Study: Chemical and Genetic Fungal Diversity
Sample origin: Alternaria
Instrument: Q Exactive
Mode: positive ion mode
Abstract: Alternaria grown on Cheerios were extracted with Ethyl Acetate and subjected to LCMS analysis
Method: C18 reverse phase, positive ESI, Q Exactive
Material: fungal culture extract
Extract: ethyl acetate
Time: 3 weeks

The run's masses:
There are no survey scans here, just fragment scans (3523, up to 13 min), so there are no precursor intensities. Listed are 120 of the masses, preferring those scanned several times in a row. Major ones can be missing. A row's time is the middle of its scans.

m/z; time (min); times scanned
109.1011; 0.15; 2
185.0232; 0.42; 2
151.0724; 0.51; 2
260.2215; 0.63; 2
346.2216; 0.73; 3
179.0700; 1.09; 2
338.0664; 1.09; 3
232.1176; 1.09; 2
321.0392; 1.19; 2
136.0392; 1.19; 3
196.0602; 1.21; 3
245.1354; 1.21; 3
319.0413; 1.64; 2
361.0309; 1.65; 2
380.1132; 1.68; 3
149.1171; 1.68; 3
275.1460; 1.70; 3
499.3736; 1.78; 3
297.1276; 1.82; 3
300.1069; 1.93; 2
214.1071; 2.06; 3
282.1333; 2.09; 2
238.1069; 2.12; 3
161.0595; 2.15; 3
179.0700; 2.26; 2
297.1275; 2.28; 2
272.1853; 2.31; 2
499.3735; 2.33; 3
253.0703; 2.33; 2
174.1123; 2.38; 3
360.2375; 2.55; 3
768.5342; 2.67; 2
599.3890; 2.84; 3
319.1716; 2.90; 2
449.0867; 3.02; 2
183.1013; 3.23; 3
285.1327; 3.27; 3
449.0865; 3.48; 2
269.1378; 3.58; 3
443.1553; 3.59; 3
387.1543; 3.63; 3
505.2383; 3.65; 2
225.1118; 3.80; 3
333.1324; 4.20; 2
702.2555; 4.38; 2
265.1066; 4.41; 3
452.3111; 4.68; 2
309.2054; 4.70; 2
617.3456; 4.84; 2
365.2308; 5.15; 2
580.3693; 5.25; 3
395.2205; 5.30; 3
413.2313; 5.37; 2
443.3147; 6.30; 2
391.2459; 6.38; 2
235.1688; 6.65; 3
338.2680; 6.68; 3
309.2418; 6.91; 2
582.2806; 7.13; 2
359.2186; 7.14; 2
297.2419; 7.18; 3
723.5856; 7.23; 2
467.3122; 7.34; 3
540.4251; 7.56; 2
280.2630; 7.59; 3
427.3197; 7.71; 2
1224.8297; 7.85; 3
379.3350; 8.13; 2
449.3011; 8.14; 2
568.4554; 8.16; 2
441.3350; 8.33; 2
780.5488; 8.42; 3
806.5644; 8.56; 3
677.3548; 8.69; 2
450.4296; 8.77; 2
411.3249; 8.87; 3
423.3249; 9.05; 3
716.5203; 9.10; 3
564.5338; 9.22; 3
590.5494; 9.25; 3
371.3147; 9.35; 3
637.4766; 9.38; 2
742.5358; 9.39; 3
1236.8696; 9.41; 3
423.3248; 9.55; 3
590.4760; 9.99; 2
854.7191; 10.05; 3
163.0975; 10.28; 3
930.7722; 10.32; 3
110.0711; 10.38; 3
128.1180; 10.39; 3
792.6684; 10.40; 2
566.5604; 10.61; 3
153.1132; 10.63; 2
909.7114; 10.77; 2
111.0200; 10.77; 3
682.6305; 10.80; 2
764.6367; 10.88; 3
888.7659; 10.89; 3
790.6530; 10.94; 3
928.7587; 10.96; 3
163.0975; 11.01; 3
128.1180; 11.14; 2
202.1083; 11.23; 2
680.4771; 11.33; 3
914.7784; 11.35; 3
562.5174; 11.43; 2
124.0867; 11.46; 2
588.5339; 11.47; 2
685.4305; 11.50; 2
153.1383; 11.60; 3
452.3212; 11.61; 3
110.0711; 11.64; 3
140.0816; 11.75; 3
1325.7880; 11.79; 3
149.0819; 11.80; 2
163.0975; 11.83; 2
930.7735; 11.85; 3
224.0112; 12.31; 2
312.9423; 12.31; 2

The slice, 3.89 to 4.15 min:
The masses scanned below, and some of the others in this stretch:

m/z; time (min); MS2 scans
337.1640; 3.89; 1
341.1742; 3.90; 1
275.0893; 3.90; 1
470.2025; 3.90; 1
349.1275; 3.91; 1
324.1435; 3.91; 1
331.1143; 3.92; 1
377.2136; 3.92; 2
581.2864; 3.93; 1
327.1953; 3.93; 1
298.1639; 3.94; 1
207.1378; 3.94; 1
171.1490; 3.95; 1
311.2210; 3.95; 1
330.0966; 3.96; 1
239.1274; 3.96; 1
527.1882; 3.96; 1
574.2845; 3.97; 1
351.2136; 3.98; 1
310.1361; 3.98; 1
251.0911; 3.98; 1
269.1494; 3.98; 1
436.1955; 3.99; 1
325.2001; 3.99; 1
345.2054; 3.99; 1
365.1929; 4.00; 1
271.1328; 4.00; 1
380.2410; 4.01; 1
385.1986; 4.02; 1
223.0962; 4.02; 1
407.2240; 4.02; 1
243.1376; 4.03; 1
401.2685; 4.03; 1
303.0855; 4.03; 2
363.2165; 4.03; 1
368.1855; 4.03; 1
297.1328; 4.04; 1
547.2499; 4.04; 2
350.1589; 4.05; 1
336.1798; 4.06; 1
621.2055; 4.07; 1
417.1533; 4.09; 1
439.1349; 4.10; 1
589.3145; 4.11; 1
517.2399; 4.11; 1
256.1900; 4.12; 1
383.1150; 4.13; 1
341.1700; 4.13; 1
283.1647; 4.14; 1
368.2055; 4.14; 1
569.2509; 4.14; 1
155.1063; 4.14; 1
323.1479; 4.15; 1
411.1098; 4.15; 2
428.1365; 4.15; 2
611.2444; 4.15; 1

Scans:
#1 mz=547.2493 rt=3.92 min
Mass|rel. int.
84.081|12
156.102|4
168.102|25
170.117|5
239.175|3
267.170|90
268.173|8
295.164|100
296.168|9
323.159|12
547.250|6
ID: Candidate ion formulas, none certain: C24H39N2O12+, score 0.83. If right, neutral C24H38N2O12, [M+H]+. If C24H39N2O12+: fragments: 323.159 C16H23N2O5+, 295.164 C15H23N2O4+, 267.170 C14H23N2O3+, 170.117 C9H16NO2+, 168.102 C9H14NO2+, 156.102 C8H14NO2+, 84.081 C5H10N+.

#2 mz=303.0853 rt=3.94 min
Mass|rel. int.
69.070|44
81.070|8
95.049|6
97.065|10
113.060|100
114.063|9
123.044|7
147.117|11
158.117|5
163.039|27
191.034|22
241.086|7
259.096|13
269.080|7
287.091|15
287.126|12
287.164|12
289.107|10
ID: The ion is C16H15O6+. This scan alone may not settle the call. Estimated probability 0.92.
Fragment ions: m/z 69.070 C5H9+; m/z 81.070 C6H9+; m/z 95.049 C6H7O+; m/z 97.065 C6H9O+; m/z 113.060 C6H9O2+; m/z 123.044 C7H7O2+; m/z 163.039 C9H7O3+; m/z 191.034 C10H7O4+; m/z 241.086 C15H13O3+ (CH2O3 lost); m/z 259.096 C15H15O4+ (CO2 lost)

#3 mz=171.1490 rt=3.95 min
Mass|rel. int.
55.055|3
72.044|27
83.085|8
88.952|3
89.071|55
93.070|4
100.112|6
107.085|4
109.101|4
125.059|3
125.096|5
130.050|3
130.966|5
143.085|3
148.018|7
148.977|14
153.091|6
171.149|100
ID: [M+H]+ of C9H18N2O; best candidate, uncertain: 3-Cyclohexyl-1,1-dimethylurea, CN(C)C(=O)NC1CCCCC1. Estimated probability 0.51.
Chance of each structure for C9H18N2O [M+H]+: 0.51 3-Cyclohexyl-1,1-dimethylurea, CN(C)C(=O)NC1CCCCC1; 0.49 not listed
Fragment ions: m/z 55.055 C4H7+; m/z 72.044 C3H6NO+ (C6H13N lost); m/z 83.085 C6H11+ (C3H8N2O lost); m/z 89.071 C3H9N2O+ (C6H10 lost); m/z 93.070 C7H9+; m/z 100.112 C6H14N+ (C3H5NO lost); m/z 107.085 C8H11+; m/z 109.101 C8H13+ (CH6N2O lost); m/z 125.096 C8H13O+ (CH6N2 lost); m/z 171.149 C9H19N2O+ precursor

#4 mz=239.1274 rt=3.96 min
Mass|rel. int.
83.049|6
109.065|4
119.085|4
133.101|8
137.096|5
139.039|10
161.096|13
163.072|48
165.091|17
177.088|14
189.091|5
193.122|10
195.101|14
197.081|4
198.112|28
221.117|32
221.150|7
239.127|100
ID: Ion C13H19O4+, likely [M+H]+ of C13H18O4; structure open. Estimated probability 0.95.
Chance of each structure for C13H18O4 [M+H]+: 0.08 9-Hydroxylarone, CCC(O)C=C(C)c1cc(OC)c(C)c(=O)o1; 0.07 COc1cc(C=CC(C)C(C)O)oc(=O)c1C (in silico); 0.04 Penpolonin B, CC(=CC(C)CCO)c1cc(O)c(C)c(=O)o1; 0.03 COc1cc(C(C)=CCC(C)O)oc(=O)c1C (in silico); 0.03 COc1cc(=O)oc(C=CC(C)C(C)O)c1C (in silico); 0.75 not listed
Fragment ions: m/z 83.049 C5H7O+; m/z 109.065 C7H9O+; m/z 119.085 C9H11+; m/z 133.101 C10H13+; m/z 137.096 C9H13O+; m/z 139.039 C7H7O3+; m/z 161.096 C11H13O+ (C2H6O3 lost); m/z 165.091 C10H13O2+ (C3H6O2 lost); m/z 189.091 C12H13O2+; m/z 193.122 C12H17O2+ (CH2O2 lost); m/z 195.101 C11H15O3+ (C2H4O lost); m/z 197.081 C10H13O4+ (C3H6 lost); m/z 221.117 C13H17O3+ (H2O lost); m/z 239.127 C13H19O4+ precursor

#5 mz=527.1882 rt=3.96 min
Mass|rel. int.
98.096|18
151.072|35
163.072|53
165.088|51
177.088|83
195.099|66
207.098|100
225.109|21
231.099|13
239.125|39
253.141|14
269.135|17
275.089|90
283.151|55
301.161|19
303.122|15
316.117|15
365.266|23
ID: Ion formula probably C26H32NaO10+. Estimated probability 0.79.
Fragment ions: m/z 151.072 C7H12NaO2+; m/z 163.072 C8H12NaO2+; m/z 165.088 C8H14NaO2+; m/z 177.088 C9H14NaO2+; m/z 195.099 C9H16NaO3+; m/z 207.098 C10H16NaO3+; m/z 225.109 C10H18NaO4+; m/z 231.099 C12H16NaO3+; m/z 239.125 C11H20NaO4+; m/z 253.141 C12H22NaO4+; m/z 269.135 C12H22NaO5+; m/z 275.089 C13H16NaO5+; m/z 283.151 C13H24NaO5+; m/z 303.122 C17H19O5+

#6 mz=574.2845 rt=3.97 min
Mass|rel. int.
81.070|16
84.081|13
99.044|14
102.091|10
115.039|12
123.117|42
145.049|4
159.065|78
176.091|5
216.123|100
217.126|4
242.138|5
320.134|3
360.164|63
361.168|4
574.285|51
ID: Ion formula probably C27H44NO12+. Estimated probability 0.78.
Fragment ions: m/z 81.070 C6H9+; m/z 84.081 C5H10N+; m/z 99.044 C5H7O2+; m/z 102.091 C5H12NO+; m/z 115.039 C5H7O3+; m/z 123.117 C9H15+; m/z 145.049 C6H9O4+; m/z 159.065 C7H11O4+; m/z 176.091 C7H14NO4+; m/z 216.123 C10H18NO4+; m/z 242.138 C12H20NO4+; m/z 360.164 C16H26NO8+; m/z 574.285 C27H44NO12+ precursor

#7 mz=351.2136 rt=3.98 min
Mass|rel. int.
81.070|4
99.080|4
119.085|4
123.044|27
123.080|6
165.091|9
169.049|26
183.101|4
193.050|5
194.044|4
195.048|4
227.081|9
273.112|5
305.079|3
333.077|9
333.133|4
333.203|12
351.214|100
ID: Ion formula probably C18H32NaO5+. This scan alone may not settle the call. Estimated probability 0.82.
Fragment ions: m/z 81.070 C6H9+; m/z 99.080 C6H11O+; m/z 119.085 C9H11+; m/z 123.044 C7H7O2+; m/z 123.080 C8H11O+; m/z 165.091 C10H13O2+; m/z 169.049 C8H9O4+; m/z 183.101 C10H15O3+; m/z 333.203 C18H30NaO4+ (H2O lost); m/z 351.214 C18H32NaO5+ precursor

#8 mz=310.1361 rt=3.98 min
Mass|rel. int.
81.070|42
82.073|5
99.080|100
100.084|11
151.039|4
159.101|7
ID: Ion formula probably C16H21O6+. What was isolated is the M+1 isotope of that ion. Estimated probability 0.60.

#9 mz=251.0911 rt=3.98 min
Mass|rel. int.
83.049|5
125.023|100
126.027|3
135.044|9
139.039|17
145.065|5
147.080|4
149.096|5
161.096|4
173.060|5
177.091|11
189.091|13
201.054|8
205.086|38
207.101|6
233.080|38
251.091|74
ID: Ion C13H15O5+, likely [M+H]+ of C13H14O5; structure open. Estimated probability 0.99.
Chance of each structure for C13H14O5 [M+H]+: 0.07 COc1cc(C(C)=CC(C)=CC(=O)O)oc(=O)c1 (in silico); 0.03 COc1cc(C2(C)CC(O)=CC=C2O)oc(=O)c1; 0.90 not listed
Fragment ions: m/z 83.049 C5H7O+; m/z 125.023 C6H5O3+; m/z 135.044 C8H7O2+; m/z 139.039 C7H7O3+; m/z 145.065 C10H9O+; m/z 147.080 C10H11O+; m/z 149.096 C10H13O+; m/z 173.060 C11H9O2+ (C2H6O3 lost); m/z 177.091 C11H13O2+ (C2H2O3 lost); m/z 189.091 C12H13O2+ (CH2O3 lost); m/z 201.054 C12H9O3+; m/z 205.086 C12H13O3+ (CH2O2 lost); m/z 207.101 C12H15O3+ (CO2 lost); m/z 233.080 C13H13O4+ (H2O lost); m/z 251.091 C13H15O5+ precursor

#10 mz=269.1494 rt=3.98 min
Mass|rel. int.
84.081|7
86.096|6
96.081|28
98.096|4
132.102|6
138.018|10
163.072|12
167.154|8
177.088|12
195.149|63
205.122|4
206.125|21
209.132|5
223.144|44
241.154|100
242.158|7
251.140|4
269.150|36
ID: Ion C13H21N2O4+, likely [M+H]+ of C13H20N2O4; structure open. Estimated probability 0.95.
Chance of each structure for C13H20N2O4 [M+H]+: 0.25 Gramipiperazine B, CCC(C)C1NC(=O)C2CCCC(C(=O)O)N2C1=O; 0.03 CC(C)CC1NC(=O)C2CCCC(C(=O)O)N2C1=O (in silico); 0.72 not listed
Fragment ions: m/z 84.081 C5H10N+; m/z 86.096 C5H12N+; m/z 96.081 C6H10N+; m/z 98.096 C6H12N+; m/z 132.102 C6H14NO2+; m/z 138.018 C6H4NO3+; m/z 167.154 C10H19N2+; m/z 195.149 C11H19N2O+ (C2H2O3 lost); m/z 223.144 C12H19N2O2+ (CH2O2 lost); m/z 241.154 C12H21N2O3+ (CO lost); m/z 269.150 C13H21N2O4+ precursor

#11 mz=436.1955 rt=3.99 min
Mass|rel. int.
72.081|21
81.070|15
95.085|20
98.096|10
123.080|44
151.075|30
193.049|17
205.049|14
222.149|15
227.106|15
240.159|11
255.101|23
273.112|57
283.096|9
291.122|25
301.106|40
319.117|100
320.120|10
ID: Ion C22H30NO8+, likely [M+H]+ of C22H29NO8; structure open. Estimated probability 0.94. Likely class: Carboxylic acids and derivatives.
Fragment ions: m/z 72.081 C4H10N+; m/z 81.070 C6H9+; m/z 95.085 C7H11+; m/z 98.096 C6H12N+; m/z 123.080 C8H11O+; m/z 151.075 C9H11O2+; m/z 193.049 C10H9O4+; m/z 205.049 C11H9O4+; m/z 222.149 C13H20NO2+; m/z 227.106 C15H15O2+; m/z 240.159 C13H22NO3+; m/z 255.101 C16H15O3+; m/z 273.112 C16H17O4+; m/z 291.122 C16H19O5+; m/z 301.106 C17H17O5+; m/z 319.117 C17H19O6+

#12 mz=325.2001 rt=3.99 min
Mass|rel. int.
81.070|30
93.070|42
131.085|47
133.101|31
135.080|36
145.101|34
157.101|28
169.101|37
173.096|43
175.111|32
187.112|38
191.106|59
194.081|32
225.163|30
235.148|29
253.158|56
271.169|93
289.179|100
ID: Ion C18H29O5+, likely [M+H]+ of C18H28O5; structure open. Estimated probability 0.80.
Fragment ions: m/z 81.070 C6H9+; m/z 93.070 C7H9+; m/z 131.085 C10H11+; m/z 133.101 C10H13+; m/z 135.080 C9H11O+; m/z 145.101 C11H13+; m/z 157.101 C12H13+; m/z 169.101 C13H13+; m/z 173.096 C12H13O+; m/z 175.111 C12H15O+; m/z 191.106 C12H15O2+; m/z 225.163 C17H21+; m/z 235.148 C18H19+; m/z 253.158 C18H21O+; m/z 271.169 C18H23O2+ (3 H2O lost); m/z 289.179 C18H25O3+ (2 H2O lost)

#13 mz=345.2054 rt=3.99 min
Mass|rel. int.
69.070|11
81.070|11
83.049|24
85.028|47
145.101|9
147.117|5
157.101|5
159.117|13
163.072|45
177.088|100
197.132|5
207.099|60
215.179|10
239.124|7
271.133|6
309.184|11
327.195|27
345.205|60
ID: The ion is C21H29O4+. This scan alone may not settle the call.

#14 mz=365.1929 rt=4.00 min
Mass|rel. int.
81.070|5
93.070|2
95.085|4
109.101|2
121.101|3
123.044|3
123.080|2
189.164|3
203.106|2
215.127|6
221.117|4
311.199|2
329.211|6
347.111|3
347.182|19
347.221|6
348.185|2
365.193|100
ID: Ion C18H30NaO6+, likely [M+Na]+ of C18H30O6; structure open. This scan alone may not settle the call. Estimated probability 0.90.
Chance of each structure for C18H30O6 [M+Na]+: 0.13 2,3-Dinor-TXB2 (LMFA03030003), CCCCCC(O)C=CC1OC(O)CC(O)C1CC=CCC(=O)O; 0.05 2,3-Dinor-6-keto-prostaglandin F1 a, CCCCCC(O)C=CC1C(O)CC(O)C1CC(=O)CCC(=O)O; 0.03 CCC=CCC1OC(C(O)C=CC(O)CCCCC(=O)O)CC1O; 0.03 CCC(O)C=CC1OC(C(O)CC=CCCCCC(=O)O)CC1O (in silico); 0.76 not listed
Fragment ions: m/z 81.070 C6H9+; m/z 93.070 C7H9+; m/z 95.085 C7H11+; m/z 109.101 C8H13+; m/z 121.101 C9H13+; m/z 123.044 C7H7O2+; m/z 123.080 C8H11O+; m/z 189.164 C14H21+; m/z 215.127 C11H19O4+; m/z 221.117 C13H17O3+; m/z 347.182 C18H28NaO5+ (H2O lost); m/z 365.193 C18H30NaO6+ precursor

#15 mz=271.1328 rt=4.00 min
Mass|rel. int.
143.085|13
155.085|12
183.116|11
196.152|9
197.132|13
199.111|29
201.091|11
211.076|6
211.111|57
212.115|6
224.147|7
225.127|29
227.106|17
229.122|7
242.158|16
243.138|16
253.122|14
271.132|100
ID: The ion is C17H19O3+. May be an in-source fragment. Estimated probability 0.99.
Fragment ions: m/z 143.085 C11H11+; m/z 155.085 C12H11+; m/z 183.116 C14H15+ (C3H4O3 lost); m/z 197.132 C15H17+ (C2H2O3 lost); m/z 199.111 C14H15O+ (C3H4O2 lost); m/z 201.091 C13H13O2+ (C4H6O lost); m/z 211.076 C14H11O2+ (C3H8O lost); m/z 211.111 C15H15O+ (C2H4O2 lost); m/z 225.127 C16H17O+ (CH2O2 lost); m/z 227.106 C15H15O2+ (C2H4O lost); m/z 229.122 C15H17O2+ (C2H2O lost); m/z 243.138 C16H19O2+ (CO lost); m/z 253.122 C17H17O2+ (H2O lost); m/z 271.132 C17H19O3+ precursor

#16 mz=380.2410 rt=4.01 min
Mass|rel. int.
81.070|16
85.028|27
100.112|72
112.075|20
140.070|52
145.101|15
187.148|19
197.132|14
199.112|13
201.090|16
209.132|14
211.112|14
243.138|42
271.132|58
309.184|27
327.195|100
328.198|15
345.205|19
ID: Mass differences fit H2O + NH3 to 345.205. Fragments with one fitting formula: 145.101 C11H13+, 140.070 C7H10NO2+, 112.075 C6H10NO+, 100.112 C6H14N+, 85.028 C4H5O2+, 81.070 C6H9+.

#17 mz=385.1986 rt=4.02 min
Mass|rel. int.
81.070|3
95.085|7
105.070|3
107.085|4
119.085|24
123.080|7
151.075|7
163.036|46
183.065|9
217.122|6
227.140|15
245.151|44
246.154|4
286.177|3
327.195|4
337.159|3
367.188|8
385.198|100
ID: Ion C21H30NaO5+, likely [M+Na]+ of C21H30O5; structure open. Estimated probability 0.94.
Fragment ions: m/z 81.070 C6H9+; m/z 95.085 C7H11+; m/z 105.070 C8H9+; m/z 107.085 C8H11+; m/z 119.085 C9H11+; m/z 123.080 C8H11O+; m/z 151.075 C9H11O2+; m/z 163.036 C7H8NaO3+; m/z 183.065 C9H11O4+; m/z 217.122 C14H17O2+; m/z 227.140 C14H20NaO+; m/z 245.151 C14H22NaO2+; m/z 327.195 C21H27O3+; m/z 367.188 C21H28NaO4+ (H2O lost); m/z 385.198 C21H30NaO5+ precursor

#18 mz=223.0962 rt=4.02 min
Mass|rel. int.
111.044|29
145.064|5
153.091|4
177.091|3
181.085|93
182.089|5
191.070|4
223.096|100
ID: The ion is C12H15O4+. Estimated probability 1.00.
Fragment ions: m/z 111.044 C6H7O2+; m/z 145.064 C10H9O+ (C2H6O3 lost); m/z 153.091 C9H13O2+ (C3H2O2 lost); m/z 181.085 C10H13O3+ (C2H2O lost); m/z 223.096 C12H15O4+ precursor

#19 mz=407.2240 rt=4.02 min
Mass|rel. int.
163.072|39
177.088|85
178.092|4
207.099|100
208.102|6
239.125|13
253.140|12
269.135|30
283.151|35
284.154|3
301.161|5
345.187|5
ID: Ion C15H31N6O7+, likely [M+H]+ of C15H30N6O7; structure open. Estimated probability 0.75.
Chance of each structure for C15H30N6O7 [M+H]+: 0.49 COCOCN(COC)c1nc(N(CO)COC)nc(N(COC)COC)n1; 0.51 not listed
Fragment ions: m/z 163.072 C6H7N6+; m/z 177.088 C7H9N6+; m/z 207.099 C8H11N6O+; m/z 301.161 C11H21N6O4+; m/z 345.187 C13H25N6O5+ (C2H6O2 lost)

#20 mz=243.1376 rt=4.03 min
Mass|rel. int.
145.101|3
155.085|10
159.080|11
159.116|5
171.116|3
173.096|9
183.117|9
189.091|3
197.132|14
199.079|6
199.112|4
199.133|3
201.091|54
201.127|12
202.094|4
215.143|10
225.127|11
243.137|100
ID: The ion is C16H19O2+. Estimated probability 1.00.
Fragment ions: m/z 145.101 C11H13+ (C5H6O2 lost); m/z 155.085 C12H11+ (C4H8O2 lost); m/z 159.080 C11H11O+ (C5H8O lost); m/z 159.116 C12H15+ (C4H4O2 lost); m/z 171.116 C13H15+ (C3H4O2 lost); m/z 173.096 C12H13O+ (C4H6O lost); m/z 183.117 C14H15+ (C2H4O2 lost); m/z 189.091 C12H13O2+ (C4H6 lost); m/z 197.132 C15H17+ (CH2O2 lost); m/z 199.112 C14H15O+ (C2H4O lost); m/z 201.091 C13H13O2+ (C3H6 lost); m/z 201.127 C14H17O+ (C2H2O lost); m/z 215.143 C15H19O+ (CO lost); m/z 225.127 C16H17O+ (H2O lost); m/z 243.137 C16H19O2+ precursor

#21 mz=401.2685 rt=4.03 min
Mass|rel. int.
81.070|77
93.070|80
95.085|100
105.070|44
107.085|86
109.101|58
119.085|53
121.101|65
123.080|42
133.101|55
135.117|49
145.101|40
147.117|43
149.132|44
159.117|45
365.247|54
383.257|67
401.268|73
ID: The ion is C25H37O4+. Estimated probability 1.00.
Fragment ions: m/z 81.070 C6H9+; m/z 93.070 C7H9+; m/z 95.085 C7H11+; m/z 105.070 C8H9+; m/z 107.085 C8H11+; m/z 109.101 C8H13+; m/z 119.085 C9H11+; m/z 121.101 C9H13+; m/z 123.080 C8H11O+; m/z 133.101 C10H13+; m/z 135.117 C10H15+; m/z 145.101 C11H13+; m/z 147.117 C11H15+; m/z 149.132 C11H17+; m/z 159.117 C12H15+; m/z 365.247 C25H33O2+ (2 H2O lost); m/z 383.257 C25H35O3+ (H2O lost); m/z 401.268 C25H37O4+ precursor

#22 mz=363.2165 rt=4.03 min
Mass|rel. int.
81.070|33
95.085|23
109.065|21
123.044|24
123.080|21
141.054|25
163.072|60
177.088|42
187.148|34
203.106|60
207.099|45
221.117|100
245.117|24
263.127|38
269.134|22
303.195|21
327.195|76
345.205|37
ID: Elutes with scan 17, and the two masses fit one molecule, C21H30O5, as [M+Na]+ there and [M+H]+ here. The ion is then C21H31O5+.
Chance of each structure for C21H30O5 [M+H]+: 0.31 17,21-dihydroxy-5beta-pregnane-3,11,20-trione, CC12CCC(=O)CC1CCC1C2C(=O)CC2(C)C1CCC2(O)C(=O)CO; 0.69 not listed
Fragment ions: m/z 81.070 C6H9+; m/z 95.085 C7H11+; m/z 109.065 C7H9O+; m/z 123.044 C7H7O2+; m/z 123.080 C8H11O+; m/z 141.054 C7H9O3+; m/z 187.148 C14H19+; m/z 203.106 C13H15O2+; m/z 221.117 C13H17O3+; m/z 245.117 C15H17O3+; m/z 263.127 C15H19O4+; m/z 303.195 C19H27O3+ (C2H4O2 lost); m/z 327.195 C21H27O3+ (2 H2O lost); m/z 345.205 C21H29O4+ (H2O lost)

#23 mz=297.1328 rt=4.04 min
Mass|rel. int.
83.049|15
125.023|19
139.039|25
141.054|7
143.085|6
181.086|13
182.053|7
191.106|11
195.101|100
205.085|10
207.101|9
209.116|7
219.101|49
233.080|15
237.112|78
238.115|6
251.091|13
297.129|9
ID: Ion C15H21O6+, likely [M+H]+ of C15H20O6; structure open. Estimated probability 0.96.
Fragment ions: m/z 83.049 C5H7O+; m/z 125.023 C6H5O3+; m/z 139.039 C7H7O3+; m/z 141.054 C7H9O3+; m/z 143.085 C11H11+; m/z 181.086 C10H13O3+; m/z 191.106 C12H15O2+; m/z 195.101 C11H15O3+; m/z 205.085 C12H13O3+ (C3H8O3 lost); m/z 207.101 C12H15O3+ (C3H6O3 lost); m/z 209.116 C12H17O3+ (C3H4O3 lost); m/z 219.101 C13H15O3+ (C2H6O3 lost); m/z 233.080 C13H13O4+; m/z 237.112 C13H17O4+ (C2H4O2 lost); m/z 251.091 C13H15O5+ (C2H6O lost)

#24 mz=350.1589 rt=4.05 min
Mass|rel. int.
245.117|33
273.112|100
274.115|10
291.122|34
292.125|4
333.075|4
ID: Ion formula probably C18H24NO6+. Estimated probability 0.87.
Fragment ions: m/z 245.117 C15H17O3+; m/z 273.112 C16H17O4+ (C2H7NO2 lost); m/z 291.122 C16H19O5+ (C2H5NO lost)

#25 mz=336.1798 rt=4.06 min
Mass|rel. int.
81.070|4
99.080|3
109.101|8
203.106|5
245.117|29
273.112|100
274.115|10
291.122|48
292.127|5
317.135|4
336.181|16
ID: Ion C18H26NO5+, likely [M+NH4]+ of C18H22O5; structure open. Estimated probability 0.95.
Fragment ions: m/z 109.101 C8H13+; m/z 203.106 C13H15O2+; m/z 245.117 C15H17O3+ (C3H9NO2 lost); m/z 273.112 C16H17O4+; m/z 291.122 C16H19O5+ (C2H7N lost); m/z 336.181 C18H26NO5+ precursor

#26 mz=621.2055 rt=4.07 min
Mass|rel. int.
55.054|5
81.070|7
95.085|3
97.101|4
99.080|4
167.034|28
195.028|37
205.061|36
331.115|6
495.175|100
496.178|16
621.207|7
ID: Fragments with one fitting formula: 81.070 C6H9+, 55.054 C4H7+.

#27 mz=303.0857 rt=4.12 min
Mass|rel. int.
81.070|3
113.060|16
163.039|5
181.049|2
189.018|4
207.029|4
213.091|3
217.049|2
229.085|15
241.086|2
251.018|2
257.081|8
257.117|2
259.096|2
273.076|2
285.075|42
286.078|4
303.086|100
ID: Ion C16H15O6+, likely [M+H]+ of C16H14O6; structure open. Estimated probability 0.90.
Fragment ions: m/z 81.070 C6H9+; m/z 113.060 C6H9O2+; m/z 163.039 C9H7O3+; m/z 181.049 C9H9O4+; m/z 207.029 C10H7O5+ (C6H8O lost); m/z 213.091 C14H13O2+ (C2H2O4 lost); m/z 217.049 C12H9O4+ (C4H6O2 lost); m/z 229.085 C14H13O3+ (C2H2O3 lost); m/z 241.086 C15H13O3+ (CH2O3 lost); m/z 257.081 C15H13O4+ (CH2O2 lost); m/z 259.096 C15H15O4+ (CO2 lost); m/z 273.076 C15H13O5+ (CH2O lost); m/z 285.075 C16H13O5+ (H2O lost); m/z 303.086 C16H15O6+ precursor

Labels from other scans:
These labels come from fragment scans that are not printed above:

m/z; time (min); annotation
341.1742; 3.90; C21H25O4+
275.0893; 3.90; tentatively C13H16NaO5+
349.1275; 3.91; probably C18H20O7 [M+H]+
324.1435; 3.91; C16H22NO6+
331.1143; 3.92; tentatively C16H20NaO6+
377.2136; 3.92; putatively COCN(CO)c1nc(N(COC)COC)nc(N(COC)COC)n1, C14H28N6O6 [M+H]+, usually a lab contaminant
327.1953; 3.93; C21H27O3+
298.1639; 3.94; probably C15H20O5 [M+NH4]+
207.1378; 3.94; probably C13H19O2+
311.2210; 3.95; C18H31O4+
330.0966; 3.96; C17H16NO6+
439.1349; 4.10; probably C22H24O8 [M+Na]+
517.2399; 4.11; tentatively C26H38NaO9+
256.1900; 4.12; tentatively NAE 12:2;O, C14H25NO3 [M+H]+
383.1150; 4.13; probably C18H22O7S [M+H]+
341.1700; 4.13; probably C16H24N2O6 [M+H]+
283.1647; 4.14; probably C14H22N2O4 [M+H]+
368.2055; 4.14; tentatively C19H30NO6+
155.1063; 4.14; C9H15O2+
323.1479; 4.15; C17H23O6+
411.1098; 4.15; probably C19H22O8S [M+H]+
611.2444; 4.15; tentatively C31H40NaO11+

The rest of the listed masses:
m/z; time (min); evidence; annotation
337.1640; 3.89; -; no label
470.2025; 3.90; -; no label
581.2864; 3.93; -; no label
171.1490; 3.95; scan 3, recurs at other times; tentatively 3-Cyclohexyl-1,1-dimethylurea, C9H18N2O [M+H]+ (perhaps background, or a peak's tail)
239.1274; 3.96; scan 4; probably C13H18O4 [M+H]+
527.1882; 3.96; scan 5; tentatively C26H32NaO10+
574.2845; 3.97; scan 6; tentatively C27H44NO12+
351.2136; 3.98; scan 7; tentatively C18H32NaO5+
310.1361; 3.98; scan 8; perhaps an isotope peak of C16H21O6+
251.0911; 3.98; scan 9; probably C13H14O5 [M+H]+
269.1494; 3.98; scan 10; probably C13H20N2O4 [M+H]+
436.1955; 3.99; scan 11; probably C22H29NO8 [M+H]+
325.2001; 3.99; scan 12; probably C18H28O5 [M+H]+
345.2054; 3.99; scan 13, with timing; probably [M+H-H2O]+ of the molecule that gives 363.2165 (C21H30O5)
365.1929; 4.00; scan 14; probably C18H30O6 [M+Na]+
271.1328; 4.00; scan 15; C17H19O3+
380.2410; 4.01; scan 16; no label
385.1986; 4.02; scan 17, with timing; probably [M+Na]+ of the molecule that gives 363.2165 (C21H30O5)
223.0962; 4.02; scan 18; C12H15O4+
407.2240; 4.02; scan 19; probably C15H30N6O7 [M+H]+
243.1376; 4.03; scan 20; C16H19O2+
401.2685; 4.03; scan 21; C25H37O4+
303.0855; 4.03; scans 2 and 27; probably C16H14O6 [M+H]+
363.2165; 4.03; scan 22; probably C21H30O5 [M+H]+
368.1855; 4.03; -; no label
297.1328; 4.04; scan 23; probably C15H20O6 [M+H]+
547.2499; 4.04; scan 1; no label
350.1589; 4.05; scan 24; tentatively C18H24NO6+
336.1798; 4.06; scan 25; probably C18H22O5 [M+NH4]+
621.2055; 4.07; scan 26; no label
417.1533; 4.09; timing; probably [M+H]+ of the molecule that gives 439.1349 (C22H24O8)
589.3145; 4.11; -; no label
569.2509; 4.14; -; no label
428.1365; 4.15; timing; probably [M+NH4]+ of the molecule that gives 411.1098 (C19H22O8S)

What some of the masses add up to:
- At 4.03 min, 3 masses probably come from one molecule, C21H30O5: 363.2165 [M+H]+, 385.1986 [M+Na]+ and 345.2054 [M+H-H2O]+.
- At 4.10 min, 2 masses probably come from one molecule, C22H24O8: 439.1349 [M+Na]+ and 417.1533 [M+H]+.
- At 4.15 min, 2 masses probably come from one molecule, C19H22O8S: 411.1098 [M+H]+ and 428.1365 [M+NH4]+.